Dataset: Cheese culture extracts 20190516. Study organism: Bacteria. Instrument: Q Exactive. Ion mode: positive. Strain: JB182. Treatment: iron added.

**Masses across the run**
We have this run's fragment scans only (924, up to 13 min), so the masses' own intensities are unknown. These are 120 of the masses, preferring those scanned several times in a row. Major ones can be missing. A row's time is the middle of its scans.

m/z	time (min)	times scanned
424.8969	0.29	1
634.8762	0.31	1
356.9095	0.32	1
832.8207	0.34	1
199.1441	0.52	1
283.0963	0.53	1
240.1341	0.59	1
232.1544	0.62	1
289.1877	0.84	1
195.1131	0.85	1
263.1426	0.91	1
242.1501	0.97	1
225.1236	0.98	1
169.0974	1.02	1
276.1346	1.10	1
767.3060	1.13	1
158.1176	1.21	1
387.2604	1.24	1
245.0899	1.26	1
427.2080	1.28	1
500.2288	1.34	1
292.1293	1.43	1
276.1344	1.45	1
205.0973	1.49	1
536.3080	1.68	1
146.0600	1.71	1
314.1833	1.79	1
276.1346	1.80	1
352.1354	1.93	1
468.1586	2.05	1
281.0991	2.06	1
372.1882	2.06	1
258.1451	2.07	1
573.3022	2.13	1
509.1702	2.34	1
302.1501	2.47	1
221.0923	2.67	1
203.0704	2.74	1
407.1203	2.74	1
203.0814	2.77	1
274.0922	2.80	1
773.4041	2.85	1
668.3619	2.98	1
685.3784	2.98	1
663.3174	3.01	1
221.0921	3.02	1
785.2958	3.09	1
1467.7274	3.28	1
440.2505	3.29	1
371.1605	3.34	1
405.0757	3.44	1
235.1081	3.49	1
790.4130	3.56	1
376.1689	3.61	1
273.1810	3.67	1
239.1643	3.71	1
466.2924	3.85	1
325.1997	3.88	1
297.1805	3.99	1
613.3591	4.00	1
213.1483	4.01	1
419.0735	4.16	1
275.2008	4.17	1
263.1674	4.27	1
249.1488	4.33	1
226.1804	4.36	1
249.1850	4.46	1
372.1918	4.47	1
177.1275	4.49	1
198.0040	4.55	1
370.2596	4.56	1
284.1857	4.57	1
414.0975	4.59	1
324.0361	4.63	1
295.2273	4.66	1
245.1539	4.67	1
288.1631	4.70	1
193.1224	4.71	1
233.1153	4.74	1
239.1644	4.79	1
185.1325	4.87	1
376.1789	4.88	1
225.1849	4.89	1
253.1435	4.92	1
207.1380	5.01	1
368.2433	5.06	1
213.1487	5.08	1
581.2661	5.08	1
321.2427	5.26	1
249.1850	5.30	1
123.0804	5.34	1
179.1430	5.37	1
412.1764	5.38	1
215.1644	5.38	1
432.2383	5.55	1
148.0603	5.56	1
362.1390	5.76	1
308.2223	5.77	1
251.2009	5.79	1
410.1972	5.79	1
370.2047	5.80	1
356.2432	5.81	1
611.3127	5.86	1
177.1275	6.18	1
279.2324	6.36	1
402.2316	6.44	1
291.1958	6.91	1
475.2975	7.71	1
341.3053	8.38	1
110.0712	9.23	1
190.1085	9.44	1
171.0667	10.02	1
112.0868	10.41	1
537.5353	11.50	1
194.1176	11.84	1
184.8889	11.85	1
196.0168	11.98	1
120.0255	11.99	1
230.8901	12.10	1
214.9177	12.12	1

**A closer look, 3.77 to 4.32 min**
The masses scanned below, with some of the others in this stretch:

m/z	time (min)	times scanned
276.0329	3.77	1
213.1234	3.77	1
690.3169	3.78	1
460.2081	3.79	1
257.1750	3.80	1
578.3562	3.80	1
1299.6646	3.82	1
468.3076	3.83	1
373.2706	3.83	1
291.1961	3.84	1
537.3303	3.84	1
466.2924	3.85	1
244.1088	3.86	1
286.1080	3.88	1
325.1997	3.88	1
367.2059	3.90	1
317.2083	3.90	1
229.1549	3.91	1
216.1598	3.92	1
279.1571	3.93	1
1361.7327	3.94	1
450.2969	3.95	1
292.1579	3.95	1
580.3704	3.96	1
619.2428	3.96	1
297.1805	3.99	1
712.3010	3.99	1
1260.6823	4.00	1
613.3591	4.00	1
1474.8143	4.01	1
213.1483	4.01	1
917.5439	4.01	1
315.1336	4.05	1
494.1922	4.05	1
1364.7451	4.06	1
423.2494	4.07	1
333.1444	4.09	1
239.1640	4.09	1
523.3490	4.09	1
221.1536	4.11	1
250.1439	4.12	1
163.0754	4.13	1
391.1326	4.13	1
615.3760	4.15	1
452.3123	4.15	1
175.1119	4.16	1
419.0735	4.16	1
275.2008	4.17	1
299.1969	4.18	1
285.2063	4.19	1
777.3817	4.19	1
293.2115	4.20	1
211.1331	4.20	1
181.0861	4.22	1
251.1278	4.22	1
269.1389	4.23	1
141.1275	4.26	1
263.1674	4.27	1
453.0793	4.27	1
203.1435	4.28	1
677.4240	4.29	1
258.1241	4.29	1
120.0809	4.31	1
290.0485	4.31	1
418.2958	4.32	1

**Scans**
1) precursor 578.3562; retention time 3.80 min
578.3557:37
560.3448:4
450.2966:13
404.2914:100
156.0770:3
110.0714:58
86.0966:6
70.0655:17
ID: Tentative composition C29H48N5O7+. Estimated probability 0.69.

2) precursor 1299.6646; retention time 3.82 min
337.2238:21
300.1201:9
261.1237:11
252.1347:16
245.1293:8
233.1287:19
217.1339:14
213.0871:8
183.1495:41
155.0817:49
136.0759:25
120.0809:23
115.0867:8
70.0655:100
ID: Small ions: 155.0817 C7H11N2O2+, 136.0759 C8H10NO+, 120.0809 C8H10N+, 115.0867 C5H11N2O+, 70.0655 C4H8N+.

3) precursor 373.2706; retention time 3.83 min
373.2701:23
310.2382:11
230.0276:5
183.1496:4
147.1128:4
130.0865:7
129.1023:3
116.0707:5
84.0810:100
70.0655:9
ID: Ion C19H37N2O5+, likely [M+H]+ of C19H36N2O5; structure open. Estimated probability 0.71.
Candidates for C19H36N2O5 [M+H]+, with the chance of each:
- NCCCCC(NC(=O)CCCCCCCCCCCC(=O)O)C(=O)O (in silico), p=12%
- something else, p=88%

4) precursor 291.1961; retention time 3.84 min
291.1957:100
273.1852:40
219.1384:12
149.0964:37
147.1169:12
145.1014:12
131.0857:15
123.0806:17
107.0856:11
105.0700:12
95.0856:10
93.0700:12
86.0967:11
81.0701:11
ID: Losses from the precursor: H2O to 273.1852. Small ions: 149.0964 C10H13O+, 147.1169 C11H15+, 145.1014 C11H13+, 131.0857 C10H11+, 123.0806 C8H11O+.

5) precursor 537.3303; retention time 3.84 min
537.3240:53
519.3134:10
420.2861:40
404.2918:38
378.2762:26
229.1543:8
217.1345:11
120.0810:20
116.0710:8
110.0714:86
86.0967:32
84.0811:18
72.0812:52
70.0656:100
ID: Small ions: 120.0810 C8H10N+, 110.0714 C5H8N3+, 86.0967 C5H12N+, 72.0812 C4H10N+, 70.0656 C4H8N+.

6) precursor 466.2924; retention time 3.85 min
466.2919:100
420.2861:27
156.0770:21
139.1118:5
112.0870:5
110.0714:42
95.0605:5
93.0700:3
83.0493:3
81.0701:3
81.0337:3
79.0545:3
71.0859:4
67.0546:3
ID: Losses from the precursor: CH2O2 to 420.2861. Tentative composition C24H40N3O6+. Estimated probability 0.64.

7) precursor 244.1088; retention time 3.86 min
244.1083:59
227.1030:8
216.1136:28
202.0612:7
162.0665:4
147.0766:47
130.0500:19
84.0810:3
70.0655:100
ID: Losses from the precursor: CO to 216.1136. Small ions: 70.0655 C4H8N+.

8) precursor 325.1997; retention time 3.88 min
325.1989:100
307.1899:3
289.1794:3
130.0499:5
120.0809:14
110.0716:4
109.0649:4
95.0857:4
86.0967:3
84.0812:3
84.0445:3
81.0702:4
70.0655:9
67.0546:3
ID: Losses from the precursor: H2O to 307.1899, 2 H2O to 289.1794. Small ions: 120.0809 C8H10N+, 110.0716 C5H8N3+, 95.0857 C7H11+, 81.0702 C6H9+, 70.0655 C4H8N+.

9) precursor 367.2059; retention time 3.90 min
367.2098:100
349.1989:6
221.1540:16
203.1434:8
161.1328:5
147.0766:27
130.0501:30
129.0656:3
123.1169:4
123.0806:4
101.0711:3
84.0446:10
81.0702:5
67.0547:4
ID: Small ions: 161.1328 C12H17+, 147.0766 C5H11N2O3+, 130.0501 C5H8NO3+, 84.0446 C4H6NO+, 81.0702 C6H9+. Candidate ion formulas, none certain: C19H31N2O3S+ 0.65. Top candidate: [M+H]+ of C19H30N2O3S.

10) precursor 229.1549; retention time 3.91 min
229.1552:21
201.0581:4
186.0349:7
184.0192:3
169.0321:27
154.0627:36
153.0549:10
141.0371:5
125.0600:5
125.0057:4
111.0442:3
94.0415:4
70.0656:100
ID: Ion C11H21N2O3+, likely [M+H]+ of C11H20N2O3; structure open. Estimated probability 0.89.

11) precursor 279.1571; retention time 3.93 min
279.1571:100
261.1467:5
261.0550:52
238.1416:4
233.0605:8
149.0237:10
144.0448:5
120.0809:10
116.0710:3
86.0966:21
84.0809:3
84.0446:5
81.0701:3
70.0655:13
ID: Losses from the precursor: H2O to 261.1467. Small ions: 120.0809 C8H10N+, 86.0966 C5H12N+, 84.0809 C5H10N+, 84.0446 C4H6NO+, 70.0655 C4H8N+.

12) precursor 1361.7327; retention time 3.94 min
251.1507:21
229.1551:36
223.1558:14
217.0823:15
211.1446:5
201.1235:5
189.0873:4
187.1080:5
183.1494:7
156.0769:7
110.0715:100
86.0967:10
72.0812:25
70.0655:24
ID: Small ions: 156.0769 C6H10N3O2+, 110.0715 C5H8N3+, 86.0967 C5H12N+, 72.0812 C4H10N+, 70.0655 C4H8N+.

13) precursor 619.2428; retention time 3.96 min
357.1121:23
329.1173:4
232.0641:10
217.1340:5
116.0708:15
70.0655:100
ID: Ion C29H39N4O9S+, likely [M+H]+ of C29H38N4O9S; structure open. Estimated probability 0.83. Class: Carboxylic acids and derivatives.

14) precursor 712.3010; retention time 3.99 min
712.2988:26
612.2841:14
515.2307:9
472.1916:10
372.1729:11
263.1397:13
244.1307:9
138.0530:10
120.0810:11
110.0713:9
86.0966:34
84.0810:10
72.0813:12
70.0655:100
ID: Ion C33H47N5NaO9S+, likely [M+Na]+ of C33H47N5O9S; structure open. This ion alone may not settle the call. Estimated probability 0.73.

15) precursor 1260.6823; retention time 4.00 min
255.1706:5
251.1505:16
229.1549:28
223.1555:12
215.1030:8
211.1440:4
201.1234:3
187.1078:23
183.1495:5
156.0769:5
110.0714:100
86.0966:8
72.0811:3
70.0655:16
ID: Small ions: 156.0769 C6H10N3O2+, 110.0714 C5H8N3+, 86.0966 C5H12N+, 70.0655 C4H8N+.

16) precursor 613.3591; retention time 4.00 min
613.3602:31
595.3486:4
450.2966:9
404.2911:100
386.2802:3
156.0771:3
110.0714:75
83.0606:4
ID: Small ions: 110.0714 C5H8N3+. Candidate ion formulas, none certain: C33H49N4O7+ 0.24.

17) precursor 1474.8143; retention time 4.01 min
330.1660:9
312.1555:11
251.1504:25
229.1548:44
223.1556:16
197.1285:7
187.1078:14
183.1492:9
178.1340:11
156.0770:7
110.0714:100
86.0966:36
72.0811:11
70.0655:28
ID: Small ions: 156.0770 C6H10N3O2+, 110.0714 C5H8N3+, 86.0966 C5H12N+, 72.0811 C4H10N+, 70.0655 C4H8N+.

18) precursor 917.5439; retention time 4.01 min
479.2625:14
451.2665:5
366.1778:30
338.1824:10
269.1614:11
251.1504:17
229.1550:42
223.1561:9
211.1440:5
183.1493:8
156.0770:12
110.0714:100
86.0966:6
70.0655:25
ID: Small ions: 156.0770 C6H10N3O2+, 110.0714 C5H8N3+, 86.0966 C5H12N+, 70.0655 C4H8N+.

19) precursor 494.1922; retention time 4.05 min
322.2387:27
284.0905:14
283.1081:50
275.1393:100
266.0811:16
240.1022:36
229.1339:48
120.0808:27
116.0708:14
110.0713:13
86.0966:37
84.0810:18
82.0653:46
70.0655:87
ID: Small ions: 120.0808 C8H10N+, 86.0966 C5H12N+, 84.0810 C5H10N+, 82.0653 C5H8N+, 70.0655 C4H8N+. Candidate ion formulas, none certain: C26H28N3O7+ 0.44.

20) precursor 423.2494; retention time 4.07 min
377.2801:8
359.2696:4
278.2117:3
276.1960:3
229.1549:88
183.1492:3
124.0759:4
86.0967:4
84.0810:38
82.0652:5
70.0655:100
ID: Small ions: 84.0810 C5H10N+, 82.0652 C5H8N+, 70.0655 C4H8N+. Candidate ion formulas, none certain: C22H35N2O6+ 0.65.

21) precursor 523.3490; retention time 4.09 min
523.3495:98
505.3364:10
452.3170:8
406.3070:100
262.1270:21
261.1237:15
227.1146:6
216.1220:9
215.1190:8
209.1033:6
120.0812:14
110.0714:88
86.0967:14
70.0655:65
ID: Tentative composition C27H47N4O6+. Estimated probability 0.79.

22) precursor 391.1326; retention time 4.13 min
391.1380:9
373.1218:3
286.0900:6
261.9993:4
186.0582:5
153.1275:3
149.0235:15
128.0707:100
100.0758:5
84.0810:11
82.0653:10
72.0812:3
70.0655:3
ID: Small ions: 128.0707 C6H10NO2+, 100.0758 C5H10NO+, 84.0810 C5H10N+, 82.0653 C5H8N+. Candidate ion formulas, none certain: C19H23N2O5S+ 0.83. Top candidate: [M+H]+ of C19H22N2O5S.

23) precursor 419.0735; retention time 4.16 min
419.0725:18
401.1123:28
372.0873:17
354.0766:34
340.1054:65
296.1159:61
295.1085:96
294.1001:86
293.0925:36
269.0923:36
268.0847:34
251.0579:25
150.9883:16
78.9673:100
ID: Candidate ion formulas, none certain: C19H19N2O5S2+ 0.55. Top candidate: [M+H]+ of C19H18N2O5S2.

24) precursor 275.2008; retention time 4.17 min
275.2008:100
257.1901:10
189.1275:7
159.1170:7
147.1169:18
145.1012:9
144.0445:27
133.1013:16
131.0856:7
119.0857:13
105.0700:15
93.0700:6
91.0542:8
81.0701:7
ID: Losses from the precursor: H2O to 257.1901. Composition C18H27O2+; not identified further. Possibly formed in the source. Estimated probability 1.00.

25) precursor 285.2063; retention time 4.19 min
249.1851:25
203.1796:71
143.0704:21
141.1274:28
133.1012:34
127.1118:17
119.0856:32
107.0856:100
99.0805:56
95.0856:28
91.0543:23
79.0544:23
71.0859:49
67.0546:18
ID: Losses from the precursor: 2 H2O to 249.1851. Small ions: 141.1274 C9H17O+, 107.0856 C8H11+, 99.0805 C6H11O+, 95.0856 C7H11+, 71.0859 C5H11+.

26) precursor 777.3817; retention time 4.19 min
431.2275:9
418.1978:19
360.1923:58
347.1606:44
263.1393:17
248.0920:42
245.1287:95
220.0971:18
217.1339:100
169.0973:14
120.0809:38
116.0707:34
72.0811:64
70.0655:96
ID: Small ions: 169.0973 C8H13N2O2+, 120.0809 C8H10N+, 116.0707 C5H10NO2+, 72.0811 C4H10N+, 70.0655 C4H8N+.

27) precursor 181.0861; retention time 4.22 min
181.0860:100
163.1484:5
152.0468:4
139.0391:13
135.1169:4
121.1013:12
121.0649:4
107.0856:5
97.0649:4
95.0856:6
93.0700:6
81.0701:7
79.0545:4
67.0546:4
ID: Losses from the precursor: C3H6 to 139.0391, C2H4O2 to 121.0649, C2H2O3 to 107.0856, C3H2O3 to 95.0856. Tentatively 4-hydroxy-6-[(E)-pent-1-enyl]pyran-2-one, CCCC=Cc1cc(O)cc(=O)o1 (C10H12O3, [M+H]+). Estimated probability 0.64.
Candidates for C10H12O3 [M+H]+, with the chance of each:
- 4-hydroxy-6-[(E)-pent-1-enyl]pyran-2-one, CCCC=Cc1cc(O)cc(=O)o1, p=64%
- 2-but-1-enylbenzene-1,3,5-triol, CCC=Cc1c(O)cc(O)cc1O, p=10%
- something else, p=26%

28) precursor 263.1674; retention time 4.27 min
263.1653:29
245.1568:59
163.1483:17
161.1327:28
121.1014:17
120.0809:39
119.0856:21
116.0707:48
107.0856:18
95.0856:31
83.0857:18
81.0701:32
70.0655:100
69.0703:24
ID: Losses from the precursor: H2O to 245.1568. Small ions: 83.0857 C6H11+, 69.0703 C5H9+.

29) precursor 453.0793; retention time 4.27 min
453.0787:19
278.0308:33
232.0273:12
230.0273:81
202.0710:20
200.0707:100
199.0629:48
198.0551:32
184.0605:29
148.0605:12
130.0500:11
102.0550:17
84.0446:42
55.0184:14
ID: Small ions: 148.0605 C5H10NO4+, 130.0500 C5H8NO3+, 102.0550 C4H8NO2+, 84.0446 C4H6NO+, 55.0184 C3H3O+. Candidate ion formulas, none certain: C19H21N2O7S2+ 0.36.

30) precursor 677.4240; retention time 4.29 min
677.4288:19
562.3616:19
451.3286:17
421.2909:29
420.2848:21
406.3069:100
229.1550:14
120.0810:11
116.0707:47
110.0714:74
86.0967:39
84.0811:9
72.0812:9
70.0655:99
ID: Small ions: 120.0810 C8H10N+, 116.0707 C5H10NO2+, 110.0714 C5H8N3+, 86.0967 C5H12N+, 70.0655 C4H8N+. Candidate ion formulas, none certain: C34H57N6O8+ 0.11.

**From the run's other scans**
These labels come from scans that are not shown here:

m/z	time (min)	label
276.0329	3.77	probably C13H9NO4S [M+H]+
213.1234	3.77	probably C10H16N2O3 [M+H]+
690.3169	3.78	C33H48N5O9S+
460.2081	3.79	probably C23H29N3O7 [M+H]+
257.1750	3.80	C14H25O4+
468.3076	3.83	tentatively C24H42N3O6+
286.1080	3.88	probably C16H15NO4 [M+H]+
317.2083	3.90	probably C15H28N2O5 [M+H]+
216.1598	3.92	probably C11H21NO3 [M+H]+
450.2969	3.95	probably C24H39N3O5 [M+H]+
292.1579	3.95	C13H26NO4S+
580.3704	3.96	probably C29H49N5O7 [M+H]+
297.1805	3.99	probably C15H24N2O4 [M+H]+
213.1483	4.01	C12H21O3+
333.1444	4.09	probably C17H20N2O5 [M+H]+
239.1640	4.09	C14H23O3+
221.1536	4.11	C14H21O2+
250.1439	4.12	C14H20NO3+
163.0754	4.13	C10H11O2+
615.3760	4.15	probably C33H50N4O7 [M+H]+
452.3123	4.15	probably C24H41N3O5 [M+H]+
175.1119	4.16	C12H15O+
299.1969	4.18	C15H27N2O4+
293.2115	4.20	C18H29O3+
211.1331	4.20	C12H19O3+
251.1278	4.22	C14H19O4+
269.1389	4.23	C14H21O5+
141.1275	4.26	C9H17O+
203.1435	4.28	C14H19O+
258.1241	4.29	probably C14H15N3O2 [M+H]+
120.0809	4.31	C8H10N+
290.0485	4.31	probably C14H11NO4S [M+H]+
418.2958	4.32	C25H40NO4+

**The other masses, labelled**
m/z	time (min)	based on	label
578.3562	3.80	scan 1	tentatively C29H48N5O7+
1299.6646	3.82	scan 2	unassigned
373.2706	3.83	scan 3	probably C19H36N2O5 [M+H]+
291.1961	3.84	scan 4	unassigned
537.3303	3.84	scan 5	unassigned
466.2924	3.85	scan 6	tentatively C24H40N3O6+
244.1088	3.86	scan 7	unassigned
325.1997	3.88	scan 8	unassigned
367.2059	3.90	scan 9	unassigned
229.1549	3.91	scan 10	probably C11H20N2O3 [M+H]+
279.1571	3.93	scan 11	unassigned
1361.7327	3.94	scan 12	unassigned
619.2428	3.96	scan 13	probably C29H38N4O9S [M+H]+
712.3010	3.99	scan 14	probably C33H47N5O9S [M+Na]+
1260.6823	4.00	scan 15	unassigned
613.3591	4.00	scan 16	unassigned
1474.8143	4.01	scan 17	unassigned
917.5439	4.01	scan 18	unassigned
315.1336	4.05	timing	probably [M+H-H2O]+ of the molecule that gives 333.1444 (C17H20N2O5)
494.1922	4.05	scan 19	unassigned
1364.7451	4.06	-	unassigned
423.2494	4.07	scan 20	unassigned
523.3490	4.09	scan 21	tentatively C27H47N4O6+
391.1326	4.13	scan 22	unassigned
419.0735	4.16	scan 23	unassigned
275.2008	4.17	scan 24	C18H27O2+
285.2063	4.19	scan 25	unassigned
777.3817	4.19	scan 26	unassigned
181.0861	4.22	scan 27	tentatively 4-hydroxy-6-[(E)-pent-1-enyl]pyran-2-one, C10H12O3 [M+H]+
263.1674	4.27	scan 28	unassigned
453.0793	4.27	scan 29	unassigned
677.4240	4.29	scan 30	unassigned

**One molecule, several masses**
- At 4.09 min, 2 masses probably come from one molecule, C17H20N2O5: 333.1444 [M+H]+ and 315.1336 [M+H-H2O]+.